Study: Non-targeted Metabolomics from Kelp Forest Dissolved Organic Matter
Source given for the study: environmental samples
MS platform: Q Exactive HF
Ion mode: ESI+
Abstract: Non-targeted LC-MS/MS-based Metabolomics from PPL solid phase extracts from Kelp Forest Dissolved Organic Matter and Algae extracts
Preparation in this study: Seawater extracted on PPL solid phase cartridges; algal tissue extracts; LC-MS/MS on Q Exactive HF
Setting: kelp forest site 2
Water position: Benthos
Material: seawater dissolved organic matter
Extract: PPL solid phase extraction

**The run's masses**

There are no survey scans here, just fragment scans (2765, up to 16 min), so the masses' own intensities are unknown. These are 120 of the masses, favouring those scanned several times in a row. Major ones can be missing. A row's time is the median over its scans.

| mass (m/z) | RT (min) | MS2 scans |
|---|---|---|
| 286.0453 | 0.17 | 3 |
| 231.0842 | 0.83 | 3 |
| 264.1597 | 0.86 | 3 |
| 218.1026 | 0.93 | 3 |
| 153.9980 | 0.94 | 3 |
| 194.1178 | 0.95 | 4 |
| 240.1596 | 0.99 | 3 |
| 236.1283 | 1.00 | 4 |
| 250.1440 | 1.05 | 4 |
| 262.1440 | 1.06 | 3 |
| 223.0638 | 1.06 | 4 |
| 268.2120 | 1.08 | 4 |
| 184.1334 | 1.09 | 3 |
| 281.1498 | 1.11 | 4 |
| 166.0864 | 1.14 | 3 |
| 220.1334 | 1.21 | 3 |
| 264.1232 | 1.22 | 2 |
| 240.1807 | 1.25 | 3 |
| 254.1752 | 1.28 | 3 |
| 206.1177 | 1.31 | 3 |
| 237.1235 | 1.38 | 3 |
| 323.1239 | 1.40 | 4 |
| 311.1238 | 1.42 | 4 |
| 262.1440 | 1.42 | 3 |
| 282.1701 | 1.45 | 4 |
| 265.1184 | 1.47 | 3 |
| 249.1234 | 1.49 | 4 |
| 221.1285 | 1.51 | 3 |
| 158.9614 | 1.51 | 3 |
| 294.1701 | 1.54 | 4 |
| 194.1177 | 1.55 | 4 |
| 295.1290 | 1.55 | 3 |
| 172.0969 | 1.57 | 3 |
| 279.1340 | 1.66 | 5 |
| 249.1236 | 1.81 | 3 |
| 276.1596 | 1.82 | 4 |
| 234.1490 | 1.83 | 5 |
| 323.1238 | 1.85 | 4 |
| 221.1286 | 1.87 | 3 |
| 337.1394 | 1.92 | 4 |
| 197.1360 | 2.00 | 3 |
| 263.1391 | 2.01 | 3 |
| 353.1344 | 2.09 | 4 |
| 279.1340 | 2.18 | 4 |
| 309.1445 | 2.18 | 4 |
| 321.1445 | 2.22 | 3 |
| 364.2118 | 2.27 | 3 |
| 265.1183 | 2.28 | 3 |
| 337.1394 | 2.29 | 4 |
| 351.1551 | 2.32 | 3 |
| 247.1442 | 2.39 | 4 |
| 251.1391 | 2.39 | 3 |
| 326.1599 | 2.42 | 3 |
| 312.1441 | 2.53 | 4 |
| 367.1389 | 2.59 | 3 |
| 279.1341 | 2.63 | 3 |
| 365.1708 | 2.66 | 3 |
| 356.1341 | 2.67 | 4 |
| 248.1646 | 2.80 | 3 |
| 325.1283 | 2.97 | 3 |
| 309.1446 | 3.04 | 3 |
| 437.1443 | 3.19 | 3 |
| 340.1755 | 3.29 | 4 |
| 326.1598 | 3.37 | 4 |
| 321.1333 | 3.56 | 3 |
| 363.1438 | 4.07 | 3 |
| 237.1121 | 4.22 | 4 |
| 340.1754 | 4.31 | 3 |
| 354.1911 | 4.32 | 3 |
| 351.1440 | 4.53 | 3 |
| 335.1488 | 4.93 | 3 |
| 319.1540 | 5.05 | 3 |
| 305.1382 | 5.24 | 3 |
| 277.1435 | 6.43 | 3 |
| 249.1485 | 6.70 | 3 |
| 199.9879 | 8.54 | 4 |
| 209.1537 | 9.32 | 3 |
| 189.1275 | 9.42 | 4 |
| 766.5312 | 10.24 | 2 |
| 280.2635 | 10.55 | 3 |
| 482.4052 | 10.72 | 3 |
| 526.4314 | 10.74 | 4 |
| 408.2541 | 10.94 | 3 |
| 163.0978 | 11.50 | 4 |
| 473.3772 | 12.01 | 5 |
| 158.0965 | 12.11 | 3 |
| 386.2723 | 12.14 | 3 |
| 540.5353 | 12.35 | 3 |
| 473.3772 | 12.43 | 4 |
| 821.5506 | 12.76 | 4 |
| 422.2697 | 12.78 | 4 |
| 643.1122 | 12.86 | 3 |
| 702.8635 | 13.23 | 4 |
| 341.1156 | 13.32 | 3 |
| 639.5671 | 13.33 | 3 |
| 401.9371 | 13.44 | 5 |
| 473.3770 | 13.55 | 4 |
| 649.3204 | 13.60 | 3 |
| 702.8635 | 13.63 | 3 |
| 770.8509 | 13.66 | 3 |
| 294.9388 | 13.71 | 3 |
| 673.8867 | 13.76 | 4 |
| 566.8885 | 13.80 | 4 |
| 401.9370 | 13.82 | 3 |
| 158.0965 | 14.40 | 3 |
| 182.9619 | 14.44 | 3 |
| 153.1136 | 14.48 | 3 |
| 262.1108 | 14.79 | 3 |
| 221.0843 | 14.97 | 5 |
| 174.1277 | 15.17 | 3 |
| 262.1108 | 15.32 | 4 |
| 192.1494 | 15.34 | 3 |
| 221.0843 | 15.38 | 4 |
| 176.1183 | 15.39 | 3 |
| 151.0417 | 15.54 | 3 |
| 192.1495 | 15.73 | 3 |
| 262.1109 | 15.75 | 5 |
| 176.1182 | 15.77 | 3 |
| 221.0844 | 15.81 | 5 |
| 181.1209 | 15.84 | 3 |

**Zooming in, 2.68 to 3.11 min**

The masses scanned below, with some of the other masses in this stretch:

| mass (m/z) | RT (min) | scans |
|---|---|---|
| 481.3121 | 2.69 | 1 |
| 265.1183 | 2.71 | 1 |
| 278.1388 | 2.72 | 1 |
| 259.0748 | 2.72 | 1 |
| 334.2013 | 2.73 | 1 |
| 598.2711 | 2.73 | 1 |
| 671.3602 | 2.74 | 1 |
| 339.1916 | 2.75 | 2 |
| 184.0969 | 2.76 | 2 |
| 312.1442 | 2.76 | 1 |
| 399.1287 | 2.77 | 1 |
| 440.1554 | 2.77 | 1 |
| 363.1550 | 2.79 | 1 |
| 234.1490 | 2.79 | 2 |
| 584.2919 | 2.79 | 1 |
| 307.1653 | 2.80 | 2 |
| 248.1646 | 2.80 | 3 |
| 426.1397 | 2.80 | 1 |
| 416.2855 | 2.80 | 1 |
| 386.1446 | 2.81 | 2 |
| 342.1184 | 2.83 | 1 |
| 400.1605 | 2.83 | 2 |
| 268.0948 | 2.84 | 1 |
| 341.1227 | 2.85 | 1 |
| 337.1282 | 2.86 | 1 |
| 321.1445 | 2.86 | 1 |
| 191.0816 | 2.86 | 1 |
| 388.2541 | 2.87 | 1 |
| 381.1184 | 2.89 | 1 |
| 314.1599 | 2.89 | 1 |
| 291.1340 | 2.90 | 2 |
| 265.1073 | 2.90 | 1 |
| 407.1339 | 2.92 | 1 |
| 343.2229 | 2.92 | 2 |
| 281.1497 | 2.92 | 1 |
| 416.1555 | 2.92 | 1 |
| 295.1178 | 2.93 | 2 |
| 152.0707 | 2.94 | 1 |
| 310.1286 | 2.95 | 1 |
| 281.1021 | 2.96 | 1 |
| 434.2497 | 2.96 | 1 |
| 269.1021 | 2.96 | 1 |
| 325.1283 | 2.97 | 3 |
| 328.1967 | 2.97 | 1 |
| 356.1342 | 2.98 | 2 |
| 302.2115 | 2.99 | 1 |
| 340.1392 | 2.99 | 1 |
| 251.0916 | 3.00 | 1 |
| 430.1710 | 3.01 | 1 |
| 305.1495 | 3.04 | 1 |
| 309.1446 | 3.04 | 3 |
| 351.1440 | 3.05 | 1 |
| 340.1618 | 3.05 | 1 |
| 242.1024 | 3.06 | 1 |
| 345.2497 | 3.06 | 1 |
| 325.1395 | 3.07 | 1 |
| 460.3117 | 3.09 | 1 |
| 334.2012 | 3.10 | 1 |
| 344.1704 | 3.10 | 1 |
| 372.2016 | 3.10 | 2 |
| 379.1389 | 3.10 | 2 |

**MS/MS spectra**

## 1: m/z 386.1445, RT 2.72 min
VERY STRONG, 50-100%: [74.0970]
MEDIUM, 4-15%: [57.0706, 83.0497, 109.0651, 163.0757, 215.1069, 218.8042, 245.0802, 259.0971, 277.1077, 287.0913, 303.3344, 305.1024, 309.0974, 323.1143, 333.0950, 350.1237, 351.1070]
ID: Best ion formula, uncertain: C17H24NO9+. (p = 0.79).
Peak formulas, by exact mass: 350.1237 C17H20NO7+ loss of 2 H2O; 323.1143 C16H19O7+ loss of CH5NO2; 309.0974 C15H17O7+ loss of C2H7NO2; 305.1024 C16H17O6+; 287.0913 C16H15O5+; 277.1077 C15H17O5+ loss of C2H7NO4; 259.0971 C15H15O4+; 215.1069 C14H15O2+ loss of C3H9NO7; 163.0757 C10H11O2+; 109.0651 C7H9O+; 83.0497 C5H7O+; 57.0706 C4H9+

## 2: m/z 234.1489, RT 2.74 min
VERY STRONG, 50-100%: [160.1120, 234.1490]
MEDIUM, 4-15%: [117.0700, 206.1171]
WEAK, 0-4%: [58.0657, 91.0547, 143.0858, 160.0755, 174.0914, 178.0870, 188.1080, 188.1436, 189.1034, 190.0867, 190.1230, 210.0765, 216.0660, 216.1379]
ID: Ion formula C14H20NO2+; adduct and structure open. (p = 1.00).
Peak formulas, by exact mass: 234.1490 C14H20NO2+ (precursor); 190.0867 C11H12NO2+ loss of C3H8; 188.1436 C13H18N+ loss of CH2O2; 188.1080 C12H14NO+ loss of C2H6O; 174.0914 C11H12NO+ loss of C3H8O; 160.1120 C11H14N+ loss of C3H6O2; 143.0858 C11H11+ loss of C3H9NO2; 117.0700 C9H9+ loss of C5H11NO2

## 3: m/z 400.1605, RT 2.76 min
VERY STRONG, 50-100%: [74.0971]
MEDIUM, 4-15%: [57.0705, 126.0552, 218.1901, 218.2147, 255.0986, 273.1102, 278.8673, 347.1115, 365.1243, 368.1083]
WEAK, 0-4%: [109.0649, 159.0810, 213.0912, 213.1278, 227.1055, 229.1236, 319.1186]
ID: Best ion formula, uncertain: C18H26NO9+. (p = 0.73).
Peak formulas, by exact mass: 365.1243 C18H21O8+ loss of H2O + NH3; 126.0552 C6H8NO2+; 74.0971 C4H12N+; 57.0705 C4H9+

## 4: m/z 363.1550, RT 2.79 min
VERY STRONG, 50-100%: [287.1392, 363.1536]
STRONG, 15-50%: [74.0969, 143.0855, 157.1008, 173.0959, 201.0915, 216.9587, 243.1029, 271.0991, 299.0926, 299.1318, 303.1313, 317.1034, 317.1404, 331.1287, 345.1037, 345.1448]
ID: Neutral losses: H2O to 345.1448, CH4O to 331.1287. Small ions: 143.0855 C11H11+, 74.0969 C4H12N+.

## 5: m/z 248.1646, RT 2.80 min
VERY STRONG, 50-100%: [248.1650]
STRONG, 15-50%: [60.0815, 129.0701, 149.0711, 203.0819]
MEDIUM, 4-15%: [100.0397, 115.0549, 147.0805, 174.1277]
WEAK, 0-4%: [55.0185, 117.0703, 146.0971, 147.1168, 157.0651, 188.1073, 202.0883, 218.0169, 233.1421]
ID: Ion formula C15H22NO2+; adduct and structure open. (p = 0.99).
Peak formulas, by exact mass: 248.1650 C15H22NO2+ (precursor); 188.1073 C12H14NO+ loss of C3H8O; 174.1277 C12H16N+ loss of C3H6O2; 147.1168 C11H15+ loss of C4H7NO2; 147.0805 C10H11O+ loss of C5H11NO; 146.0971 C10H12N+ loss of C5H10O2; 129.0701 C10H9+ loss of C5H13NO2; 117.0703 C9H9+ loss of C6H13NO2; 115.0549 C9H7+ loss of C6H15NO2; 100.0397 C4H6NO2+ loss of C11H16; 60.0815 C3H10N+ loss of C12H12O2; 55.0185 C3H3O+ loss of C12H19NO

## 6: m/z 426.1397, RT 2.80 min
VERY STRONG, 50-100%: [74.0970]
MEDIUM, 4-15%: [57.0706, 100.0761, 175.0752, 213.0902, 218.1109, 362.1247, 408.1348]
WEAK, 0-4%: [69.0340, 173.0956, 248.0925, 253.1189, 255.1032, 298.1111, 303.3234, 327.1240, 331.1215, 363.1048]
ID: Best ion formula, uncertain: C19H24NO10+. A better scan would help confirm this. (p = 0.69).
Peak formulas, by exact mass: 362.1247 C18H20NO7+ loss of CH2O2 + H2O; 175.0752 C11H11O2+; 100.0761 C5H10NO+; 74.0970 C4H12N+; 57.0706 C4H9+

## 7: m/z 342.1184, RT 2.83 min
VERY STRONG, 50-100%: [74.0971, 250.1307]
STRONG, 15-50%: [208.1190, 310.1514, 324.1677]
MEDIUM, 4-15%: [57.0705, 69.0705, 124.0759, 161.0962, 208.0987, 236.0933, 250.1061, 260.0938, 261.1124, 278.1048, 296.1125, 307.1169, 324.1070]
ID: Best ion formula, uncertain: C15H20NO8+.

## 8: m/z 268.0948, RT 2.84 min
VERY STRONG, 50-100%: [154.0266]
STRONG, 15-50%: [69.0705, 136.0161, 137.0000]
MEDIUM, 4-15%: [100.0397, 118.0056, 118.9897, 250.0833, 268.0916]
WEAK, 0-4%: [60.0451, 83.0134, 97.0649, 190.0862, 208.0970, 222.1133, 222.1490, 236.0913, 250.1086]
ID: Reads as calcium adduct ion (CaC7H20N2O6+). (p = 0.55)

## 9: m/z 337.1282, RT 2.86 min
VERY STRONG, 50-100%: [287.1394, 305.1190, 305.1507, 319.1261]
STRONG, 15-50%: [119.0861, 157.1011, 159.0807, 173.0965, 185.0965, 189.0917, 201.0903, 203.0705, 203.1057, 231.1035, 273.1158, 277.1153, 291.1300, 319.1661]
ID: Small ions: 119.0861 C9H11+.

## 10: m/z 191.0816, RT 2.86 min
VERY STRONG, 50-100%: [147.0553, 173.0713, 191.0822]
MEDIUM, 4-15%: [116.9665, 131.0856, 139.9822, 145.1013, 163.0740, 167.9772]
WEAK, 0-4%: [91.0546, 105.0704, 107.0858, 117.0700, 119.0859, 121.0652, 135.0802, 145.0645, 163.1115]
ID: C10H11N2O2+; most likely C10H10N2O2 as [M+H]+. No structure assigned. (p = 0.89).
Chance of each structure for C10H10N2O2 [M+H]+: 0.10 3-(2-Hydroxyethyl)quinazolin-4(3H)-one, O=c1c2ccccc2ncn1CCO; 0.05 2-[(1S)-1-hydroxyethyl]-1H-quinazolin-4-one, CC(O)c1nc(O)c2ccccc2n1; 0.85 not listed
Peak formulas, by exact mass: 191.0822 C10H11N2O2+ (precursor); 173.0713 C10H9N2O+ loss of H2O; 147.0553 C8H7N2O+ loss of C2H4O; 121.0652 C8H9O+ loss of C2H2N2O; 117.0700 C9H9+ loss of CH2N2O2

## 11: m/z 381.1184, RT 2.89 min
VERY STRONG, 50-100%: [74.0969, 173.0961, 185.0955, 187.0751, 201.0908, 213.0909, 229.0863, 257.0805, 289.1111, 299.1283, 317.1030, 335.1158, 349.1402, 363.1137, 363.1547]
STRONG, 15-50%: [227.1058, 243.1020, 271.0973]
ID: Best ion formula, uncertain: C18H21O9+. A better scan would help confirm this. (p = 0.80).
Peak formulas, by exact mass: 317.1030 C17H17O6+ loss of CH2O2 + H2O; 271.0973 C16H15O4+ loss of C2H6O5; 257.0805 C15H13O4+ loss of C3H8O5; 243.1020 C15H15O3+ loss of C3H6O6; 229.0863 C14H13O3+ loss of C4H8O6; 213.0909 C14H13O2+ loss of C4H8O7; 201.0908 C13H13O2+ loss of C5H8O7; 187.0751 C12H11O2+ loss of C6H10O7; 173.0961 C12H13O+

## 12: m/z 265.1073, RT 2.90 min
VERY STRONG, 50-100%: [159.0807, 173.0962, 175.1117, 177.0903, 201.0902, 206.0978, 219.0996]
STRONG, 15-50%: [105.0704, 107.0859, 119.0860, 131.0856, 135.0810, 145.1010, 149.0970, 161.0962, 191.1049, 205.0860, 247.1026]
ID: Ion formula C14H17O5+; adduct and structure open. (p = 0.96).
Peak formulas, by exact mass: 205.0860 C12H13O3+ loss of C2H4O2; 175.1117 C12H15O+ loss of C2H2O4; 173.0962 C12H13O+ loss of C2H4O4; 161.0962 C11H13O+ loss of C3H4O4; 159.0807 C11H11O+ loss of C3H6O4; 149.0970 C10H13O+ loss of C4H4O4; 145.1010 C11H13+ loss of C3H4O5; 135.0810 C9H11O+ loss of C5H6O4; 131.0856 C10H11+ loss of C4H6O5; 119.0860 C9H11+ loss of C5H6O5; 107.0859 C8H11+ loss of C6H6O5; 105.0704 C8H9+ loss of C6H8O5

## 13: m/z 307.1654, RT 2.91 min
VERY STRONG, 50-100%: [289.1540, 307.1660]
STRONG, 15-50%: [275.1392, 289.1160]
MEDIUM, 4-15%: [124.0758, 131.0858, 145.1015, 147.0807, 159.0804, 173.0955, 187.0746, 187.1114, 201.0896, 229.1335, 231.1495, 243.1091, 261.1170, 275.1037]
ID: Ion formula C16H23N2O4+; adduct and structure open.

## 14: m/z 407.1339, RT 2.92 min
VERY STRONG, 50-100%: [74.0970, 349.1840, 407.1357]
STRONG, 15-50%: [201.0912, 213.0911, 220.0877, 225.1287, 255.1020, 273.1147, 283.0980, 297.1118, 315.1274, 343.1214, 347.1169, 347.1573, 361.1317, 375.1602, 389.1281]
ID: Best ion formula, uncertain: C20H23O9+.

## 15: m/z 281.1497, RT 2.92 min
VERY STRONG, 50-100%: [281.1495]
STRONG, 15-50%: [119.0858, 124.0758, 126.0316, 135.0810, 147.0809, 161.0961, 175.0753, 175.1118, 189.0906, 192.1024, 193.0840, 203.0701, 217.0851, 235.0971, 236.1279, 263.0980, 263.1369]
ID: Best ion formula, uncertain: C14H21N2O4+. A better scan would help confirm this. (p = 0.77).
Peak formulas, by exact mass: 281.1495 C14H21N2O4+ (precursor); 236.1279 C13H18NO3+ loss of CH3NO; 235.0971 C13H15O4+ loss of CH6N2; 203.0701 C12H11O3+; 192.1024 C11H14NO2+ loss of C3H7NO2; 189.0906 C12H13O2+ loss of C2H8N2O2; 175.1118 C12H15O+ loss of C2H6N2O3; 175.0753 C11H11O2+ loss of C3H10N2O2; 161.0961 C11H13O+ loss of C3H8N2O3; 147.0809 C10H11O+ loss of C4H10N2O3; 135.0810 C9H11O+ loss of C5H10N2O3; 126.0316 C6H6O3+•; 124.0758 C7H10NO+ loss of C7H11NO3; 119.0858 C9H11+ loss of C5H10N2O4

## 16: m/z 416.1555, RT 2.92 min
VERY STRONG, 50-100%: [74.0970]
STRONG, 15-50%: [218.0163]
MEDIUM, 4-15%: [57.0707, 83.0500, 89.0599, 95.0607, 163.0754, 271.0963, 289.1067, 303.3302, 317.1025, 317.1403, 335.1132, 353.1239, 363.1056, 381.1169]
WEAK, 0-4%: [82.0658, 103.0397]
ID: Best ion formula, uncertain: C18H26NO10+. A better scan would help confirm this. (p = 0.86).
Peak formulas, by exact mass: 353.1239 C17H21O8+ loss of CH5NO2; 335.1132 C17H19O7+; 317.1025 C17H17O6+; 271.0963 C16H15O4+; 163.0754 C10H11O2+; 89.0599 C4H9O2+; 83.0500 C5H7O+; 57.0707 C4H9+

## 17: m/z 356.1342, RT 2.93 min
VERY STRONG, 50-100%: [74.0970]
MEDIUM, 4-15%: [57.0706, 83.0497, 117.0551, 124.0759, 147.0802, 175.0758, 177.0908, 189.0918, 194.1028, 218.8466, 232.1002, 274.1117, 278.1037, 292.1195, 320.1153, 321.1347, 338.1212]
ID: Best ion formula, uncertain: C16H22NO8+. (p = 0.61).
Peak formulas, by exact mass: 292.1195 C15H18NO5+ loss of CH2O2 + H2O; 278.1037 C14H16NO5+ loss of C2H6O3; 194.1028 C7H16NO5+ loss of C9H6O3; 189.0918 C12H13O2+ loss of C4H9NO6; 177.0908 C11H13O2+ loss of C5H9NO6; 175.0758 C11H11O2+ loss of C5H11NO6; 147.0802 C10H11O+; 124.0759 C7H10NO+; 117.0551 C5H9O3+; 83.0497 C5H7O+; 74.0970 C4H12N+; 57.0706 C4H9+

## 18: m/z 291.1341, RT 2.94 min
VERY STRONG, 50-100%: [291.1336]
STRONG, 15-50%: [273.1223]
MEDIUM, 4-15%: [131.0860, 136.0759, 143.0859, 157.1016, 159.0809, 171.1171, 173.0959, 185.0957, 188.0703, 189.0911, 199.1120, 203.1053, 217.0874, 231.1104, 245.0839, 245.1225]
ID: C15H19N2O4+; most likely C15H18N2O4 as [M+H]+. No structure assigned. A better scan would help confirm this. (p = 0.74).
Peak formulas, by exact mass: 291.1336 C15H19N2O4+ (precursor); 217.0874 C13H13O3+ loss of C2H6N2O; 199.1120 C14H15O+ loss of CH4N2O3; 189.0911 C12H13O2+ loss of C3H6N2O2; 188.0703 C11H10NO2+ loss of C4H9NO2; 185.0957 C13H13O+ loss of C2H6N2O3; 173.0959 C12H13O+ loss of C3H6N2O3; 171.1171 C13H15+ loss of C2H4N2O4; 159.0809 C11H11O+ loss of C4H8N2O3; 157.1016 C12H13+ loss of C3H6N2O4; 143.0859 C11H11+ loss of C4H8N2O4; 136.0759 C8H10NO+ loss of C7H9NO3; 131.0860 C10H11+ loss of C5H8N2O4

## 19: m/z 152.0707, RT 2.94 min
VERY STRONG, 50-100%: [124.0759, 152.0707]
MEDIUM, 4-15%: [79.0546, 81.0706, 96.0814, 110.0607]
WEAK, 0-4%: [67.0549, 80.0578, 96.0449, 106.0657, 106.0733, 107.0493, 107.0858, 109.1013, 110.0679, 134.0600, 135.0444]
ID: Ion formula C8H10NO2+; adduct and structure open. (p = 1.00).
Peak formulas, by exact mass: 152.0707 C8H10NO2+ (precursor); 124.0759 C7H10NO+ loss of CO; 110.0607 C6H8NO+ loss of C2H2O; 96.0814 C6H10N+ loss of C2O2; 81.0706 C6H9+ loss of C2HNO2; 79.0546 C6H7+ loss of C2H3NO2

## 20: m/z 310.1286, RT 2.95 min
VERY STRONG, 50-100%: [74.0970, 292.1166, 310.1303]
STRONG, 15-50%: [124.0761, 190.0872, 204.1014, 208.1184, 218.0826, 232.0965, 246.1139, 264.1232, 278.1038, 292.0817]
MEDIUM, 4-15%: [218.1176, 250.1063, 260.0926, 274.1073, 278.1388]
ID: C15H20NO6+; most likely C15H19NO6 as [M+H]+. No structure assigned. (p = 0.83).
Peak formulas, by exact mass: 310.1303 C15H20NO6+ (precursor); 278.1038 C14H16NO5+ loss of CH4O; 274.1073 C15H16NO4+ loss of 2 H2O; 264.1232 C14H18NO4+ loss of CH2O2; 260.0926 C14H14NO4+; 246.1139 C14H16NO3+ loss of CH2O2 + H2O; 232.0965 C13H14NO3+ loss of C2H6O3; 218.1176 C13H16NO2+ loss of C2H4O4; 218.0826 C12H12NO3+ loss of C3H8O3; 190.0872 C11H12NO2+ loss of C4H8O4; 124.0761 C7H10NO+ loss of C8H10O5; 74.0970 C4H12N+

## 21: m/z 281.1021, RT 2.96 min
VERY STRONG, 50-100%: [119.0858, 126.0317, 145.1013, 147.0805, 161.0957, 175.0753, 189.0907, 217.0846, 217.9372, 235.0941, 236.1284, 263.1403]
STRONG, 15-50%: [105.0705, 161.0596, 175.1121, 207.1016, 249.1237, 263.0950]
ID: C14H17O6+; most likely C14H16O6 as [M+H]+. No structure assigned. (p = 0.86).
Chance of each structure for C14H16O6 [M+H]+: 0.12 CC12COC(=O)C1(O)C1CC3(CC(=O)O1)C2=CCC3O; 0.05 CC12OC3(C)C4C(=O)OC1C1(C)OC4(C)C3C(=O)OC21; 0.05 CC12OC3(C)C4OC(=O)C1C1(C)OC4(C)C3C(=O)OC21; 0.78 not listed
Peak formulas, by exact mass: 207.1016 C12H15O3+ loss of C2H2O3; 189.0907 C12H13O2+ loss of C2H4O4; 175.1121 C12H15O+ loss of C2H2O5; 175.0753 C11H11O2+ loss of C3H6O4; 161.0957 C11H13O+ loss of C3H4O5; 161.0596 C10H9O2+ loss of C4H8O4; 147.0805 C10H11O+ loss of C4H6O5; 145.1013 C11H13+ loss of C3H4O6; 126.0317 C6H6O3+•; 119.0858 C9H11+ loss of C5H6O6; 105.0705 C8H9+ loss of C6H8O6

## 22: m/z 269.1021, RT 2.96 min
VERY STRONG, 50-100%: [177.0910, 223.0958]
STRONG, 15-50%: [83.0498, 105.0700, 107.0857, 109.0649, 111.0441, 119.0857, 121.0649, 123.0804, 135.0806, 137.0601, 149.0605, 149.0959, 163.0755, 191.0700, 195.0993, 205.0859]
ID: C13H17O6+; most likely C13H16O6 as [M+H]+. No structure assigned. (p = 0.84).
Peak formulas, by exact mass: 205.0859 C12H13O3+ loss of CH2O2 + H2O; 191.0700 C11H11O3+ loss of C2H6O3; 177.0910 C11H13O2+ loss of C2H4O4; 163.0755 C10H11O2+ loss of C3H6O4; 149.0959 C10H13O+ loss of C3H4O5; 149.0605 C9H9O2+ loss of C4H8O4; 137.0601 C8H9O2+ loss of C5H8O4; 135.0806 C9H11O+ loss of C4H6O5; 123.0804 C8H11O+ loss of C5H6O5; 121.0649 C8H9O+ loss of C5H8O5; 119.0857 C9H11+ loss of C4H6O6; 111.0441 C6H7O2+ loss of C7H10O4; 109.0649 C7H9O+ loss of C6H8O5; 107.0857 C8H11+ loss of C5H6O6; 105.0700 C8H9+ loss of C5H8O6; 83.0498 C5H7O+ loss of C8H10O5

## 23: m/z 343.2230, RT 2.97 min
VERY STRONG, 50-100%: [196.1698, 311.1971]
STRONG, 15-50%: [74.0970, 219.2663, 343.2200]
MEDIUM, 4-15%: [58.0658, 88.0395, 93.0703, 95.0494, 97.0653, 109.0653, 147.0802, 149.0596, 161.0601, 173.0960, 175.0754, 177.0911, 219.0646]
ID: Best ion formula, uncertain: C17H31N2O5+. This spectrum alone may not be enough to confirm it. (p = 0.68).
Peak formulas, by exact mass: 343.2200 C17H31N2O5+ (precursor); 311.1971 C16H27N2O4+ loss of CH4O; 196.1698 C12H22NO+ loss of C5H9NO4; 177.0911 C11H13O2+; 175.0754 C11H11O2+; 173.0960 C12H13O+; 161.0601 C10H9O2+; 149.0596 C9H9O2+; 147.0802 C10H11O+; 109.0653 C7H9O+; 97.0653 C6H9O+; 95.0494 C6H7O+; 93.0703 C7H9+; 88.0395 C3H6NO2+; 74.0970 C4H12N+; 58.0658 C3H8N+

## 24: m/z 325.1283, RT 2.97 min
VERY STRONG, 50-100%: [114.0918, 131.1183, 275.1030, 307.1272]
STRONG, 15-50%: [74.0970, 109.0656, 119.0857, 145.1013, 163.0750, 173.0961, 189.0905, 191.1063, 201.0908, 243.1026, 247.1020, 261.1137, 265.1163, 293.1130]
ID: C16H21O7+; most likely C16H20O7 as [M+H]+. No structure assigned. (p = 0.80).
Peak formulas, by exact mass: 261.1137 C15H17O4+ loss of CH2O2 + H2O; 243.1026 C15H15O3+; 201.0908 C13H13O2+ loss of C3H8O5; 191.1063 C12H15O2+ loss of C4H6O5; 173.0961 C12H13O+ loss of C4H8O6; 163.0750 C10H11O2+ loss of C6H10O5; 145.1013 C11H13+ loss of C5H8O7; 119.0857 C9H11+; 109.0656 C7H9O+

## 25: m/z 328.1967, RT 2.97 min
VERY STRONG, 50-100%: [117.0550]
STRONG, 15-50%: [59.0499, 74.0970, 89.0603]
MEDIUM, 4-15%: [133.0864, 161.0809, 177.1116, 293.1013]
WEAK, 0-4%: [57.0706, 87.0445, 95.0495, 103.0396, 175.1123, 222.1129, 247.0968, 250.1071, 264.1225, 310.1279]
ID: Ion formula C13H30NO8+; adduct and structure open. (p = 1.00).
Peak formulas, by exact mass: 161.0809 C7H13O4+; 133.0864 C6H13O3+ loss of C7H17NO5; 117.0550 C5H9O3+; 89.0603 C4H9O2+; 59.0499 C3H7O+

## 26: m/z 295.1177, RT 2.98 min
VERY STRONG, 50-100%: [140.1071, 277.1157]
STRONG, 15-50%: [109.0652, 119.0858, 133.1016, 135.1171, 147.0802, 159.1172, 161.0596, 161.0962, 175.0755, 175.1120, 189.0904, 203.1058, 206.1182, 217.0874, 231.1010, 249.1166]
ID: Neutral losses: C6H8O6 to 119.0858. Small ions: 161.0962 C11H13O+, 159.1172 C12H15+, 140.1071 C8H14NO+, 135.1171 C10H15+, 133.1016 C10H13+, 119.0858 C9H11+, 109.0652 C7H9O+.

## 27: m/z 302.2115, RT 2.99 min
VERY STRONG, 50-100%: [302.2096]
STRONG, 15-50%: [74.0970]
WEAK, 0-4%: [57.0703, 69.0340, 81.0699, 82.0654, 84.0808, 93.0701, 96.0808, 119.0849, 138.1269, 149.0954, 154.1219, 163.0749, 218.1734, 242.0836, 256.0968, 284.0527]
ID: Candidate ion formulas, none certain: C19H28NO2+ 0.68. The first would be C19H27NO2 as [M+H]+. Under C19H28NO2+: peaks explained: 163.0749 C10H11O2+, 119.0849 C9H11+, 96.0808 C6H10N+, 93.0701 C7H9+, 74.0970 C4H12N+, 57.0703 C4H9+.

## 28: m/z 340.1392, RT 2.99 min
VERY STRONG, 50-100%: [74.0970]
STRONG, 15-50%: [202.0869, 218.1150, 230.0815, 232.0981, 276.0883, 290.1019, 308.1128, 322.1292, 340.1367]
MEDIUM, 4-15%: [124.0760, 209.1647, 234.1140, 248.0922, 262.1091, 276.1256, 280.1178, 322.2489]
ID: C16H22NO7+; most likely C16H21NO7 as [M+H]+. No structure assigned. (p = 0.86).
Peak formulas, by exact mass: 340.1367 C16H22NO7+ (precursor); 322.1292 C16H20NO6+ loss of H2O; 308.1128 C15H18NO6+ loss of CH4O; 280.1178 C14H18NO5+ loss of C2H4O2; 276.0883 C14H14NO5+; 248.0922 C13H14NO4+ loss of C3H8O3; 234.1140 C13H16NO3+ loss of C3H6O4; 232.0981 C13H14NO3+ loss of C3H8O4; 230.0815 C13H12NO3+; 202.0869 C12H12NO2+ loss of C4H10O5; 124.0760 C7H10NO+; 74.0970 C4H12N+

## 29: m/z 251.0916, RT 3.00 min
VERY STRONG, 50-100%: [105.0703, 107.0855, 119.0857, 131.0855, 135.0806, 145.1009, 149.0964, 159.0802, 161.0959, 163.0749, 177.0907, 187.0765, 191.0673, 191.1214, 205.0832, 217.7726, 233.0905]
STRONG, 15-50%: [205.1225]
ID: Appears at about the same time as scan 22, and the two masses fit one molecule, C13H16O6, as [M+H]+ there and [M+H-H2O]+ here. So this ion is probably C13H15O5+.
Peak formulas, by exact mass: 187.0765 C12H11O2+ loss of CH2O2 + H2O; 177.0907 C11H13O2+ loss of C2H2O3; 163.0749 C10H11O2+ loss of C3H4O3; 161.0959 C11H13O+ loss of C2H2O4; 159.0802 C11H11O+ loss of C2H4O4; 149.0964 C10H13O+ loss of C3H2O4; 145.1009 C11H13+ loss of C2H2O5; 135.0806 C9H11O+ loss of C4H4O4; 131.0855 C10H11+ loss of C3H4O5; 119.0857 C9H11+ loss of C4H4O5; 107.0855 C8H11+ loss of C5H4O5; 105.0703 C8H9+ loss of C5H6O5

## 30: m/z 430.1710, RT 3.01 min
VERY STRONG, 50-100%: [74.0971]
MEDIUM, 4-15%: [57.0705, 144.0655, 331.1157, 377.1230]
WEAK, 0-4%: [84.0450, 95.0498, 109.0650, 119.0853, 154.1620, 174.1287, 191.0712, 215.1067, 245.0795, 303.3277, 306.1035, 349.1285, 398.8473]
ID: Best ion formula, uncertain: C19H28NO10+. (p = 0.50).
Peak formulas, by exact mass: 377.1230 C19H21O8+ loss of 2 H2O + NH3; 57.0705 C4H9+

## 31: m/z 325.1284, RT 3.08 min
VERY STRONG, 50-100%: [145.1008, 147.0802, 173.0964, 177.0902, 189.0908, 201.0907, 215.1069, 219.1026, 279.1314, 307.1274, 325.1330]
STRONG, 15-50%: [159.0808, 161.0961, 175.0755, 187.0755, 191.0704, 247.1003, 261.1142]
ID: Best ion formula, uncertain: C16H21O7+. (p = 0.55).
Peak formulas, by exact mass: 219.1026 C13H15O3+ loss of C3H6O4; 215.1069 C14H15O2+ loss of C2H6O5; 201.0907 C13H13O2+ loss of C3H8O5; 191.0704 C11H11O3+ loss of C5H10O4; 189.0908 C12H13O2+ loss of C4H8O5; 187.0755 C12H11O2+ loss of C4H10O5; 175.0755 C11H11O2+ loss of C5H10O5; 173.0964 C12H13O+ loss of C4H8O6; 161.0961 C11H13O+ loss of C5H8O6; 159.0808 C11H11O+ loss of C5H10O6; 147.0802 C10H11O+ loss of C6H10O6; 145.1008 C11H13+ loss of C5H8O7

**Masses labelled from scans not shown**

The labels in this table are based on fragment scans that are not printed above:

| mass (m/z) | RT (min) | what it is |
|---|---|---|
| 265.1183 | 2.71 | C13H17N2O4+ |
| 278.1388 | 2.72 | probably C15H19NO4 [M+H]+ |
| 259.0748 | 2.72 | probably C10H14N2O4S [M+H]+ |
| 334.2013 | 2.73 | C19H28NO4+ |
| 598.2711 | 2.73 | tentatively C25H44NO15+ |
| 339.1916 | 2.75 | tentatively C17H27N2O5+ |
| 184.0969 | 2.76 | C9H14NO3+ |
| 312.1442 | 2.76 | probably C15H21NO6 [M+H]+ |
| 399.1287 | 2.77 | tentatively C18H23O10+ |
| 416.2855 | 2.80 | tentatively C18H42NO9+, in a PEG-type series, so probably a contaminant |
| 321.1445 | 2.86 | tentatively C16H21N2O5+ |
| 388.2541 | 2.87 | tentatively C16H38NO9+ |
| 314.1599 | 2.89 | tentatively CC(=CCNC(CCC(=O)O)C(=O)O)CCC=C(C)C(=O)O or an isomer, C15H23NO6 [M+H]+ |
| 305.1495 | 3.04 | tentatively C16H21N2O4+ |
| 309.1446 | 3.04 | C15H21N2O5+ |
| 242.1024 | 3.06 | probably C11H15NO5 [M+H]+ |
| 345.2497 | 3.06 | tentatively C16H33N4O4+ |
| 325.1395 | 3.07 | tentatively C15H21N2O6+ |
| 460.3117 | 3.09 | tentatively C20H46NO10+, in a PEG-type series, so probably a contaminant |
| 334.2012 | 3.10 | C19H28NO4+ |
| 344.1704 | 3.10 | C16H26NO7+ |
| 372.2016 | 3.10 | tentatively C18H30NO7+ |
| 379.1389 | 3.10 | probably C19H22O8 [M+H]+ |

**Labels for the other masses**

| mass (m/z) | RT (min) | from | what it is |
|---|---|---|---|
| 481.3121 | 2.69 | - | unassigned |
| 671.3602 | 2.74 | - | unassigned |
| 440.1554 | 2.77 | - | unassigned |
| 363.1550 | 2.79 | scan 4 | unassigned |
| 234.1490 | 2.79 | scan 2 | C14H20NO2+ |
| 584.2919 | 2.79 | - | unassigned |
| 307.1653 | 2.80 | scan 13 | probably C16H23N2O4+ |
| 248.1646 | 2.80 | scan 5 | C15H22NO2+ |
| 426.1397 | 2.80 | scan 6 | tentatively C19H24NO10+ |
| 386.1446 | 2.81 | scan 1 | tentatively C17H24NO9+ |
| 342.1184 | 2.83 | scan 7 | tentatively C15H20NO8+ |
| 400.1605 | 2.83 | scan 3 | tentatively C18H26NO9+ |
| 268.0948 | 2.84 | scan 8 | probably a calcium adduct ion |
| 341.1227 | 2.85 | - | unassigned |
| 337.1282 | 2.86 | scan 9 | unassigned |
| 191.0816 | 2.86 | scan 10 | probably C10H10N2O2 [M+H]+ |
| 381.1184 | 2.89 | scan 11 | tentatively C18H21O9+ |
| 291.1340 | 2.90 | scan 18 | probably C15H18N2O4 [M+H]+ |
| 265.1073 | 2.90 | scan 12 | C14H17O5+ |
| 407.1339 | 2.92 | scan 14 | tentatively C20H23O9+ |
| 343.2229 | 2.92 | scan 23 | tentatively C17H31N2O5+ |
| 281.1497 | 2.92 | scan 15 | tentatively C14H21N2O4+ |
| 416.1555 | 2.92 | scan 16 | tentatively C18H26NO10+ |
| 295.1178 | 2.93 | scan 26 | unassigned |
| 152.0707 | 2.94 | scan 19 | C8H10NO2+ |
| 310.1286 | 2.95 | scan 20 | probably C15H19NO6 [M+H]+ |
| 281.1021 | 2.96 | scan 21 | probably C14H16O6 [M+H]+ |
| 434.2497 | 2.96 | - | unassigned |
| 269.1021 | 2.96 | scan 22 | probably C13H16O6 [M+H]+ |
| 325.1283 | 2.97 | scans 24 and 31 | probably C16H20O7 [M+H]+ |
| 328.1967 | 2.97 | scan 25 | C13H30NO8+, in a PEG-type series, so probably a contaminant |
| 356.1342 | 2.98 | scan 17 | tentatively C16H22NO8+ |
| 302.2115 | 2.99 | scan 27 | unassigned |
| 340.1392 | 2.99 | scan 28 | probably C16H21NO7 [M+H]+ |
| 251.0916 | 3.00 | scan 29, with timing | probably [M+H-H2O]+ of the molecule that gives 269.1021 (C13H16O6) |
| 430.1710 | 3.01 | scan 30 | tentatively C19H28NO10+ |
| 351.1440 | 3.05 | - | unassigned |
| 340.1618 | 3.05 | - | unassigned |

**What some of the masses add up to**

- At 2.96 min, 2 masses probably come from one molecule, C13H16O6: 269.1021 [M+H]+ and 251.0916 [M+H-H2O]+.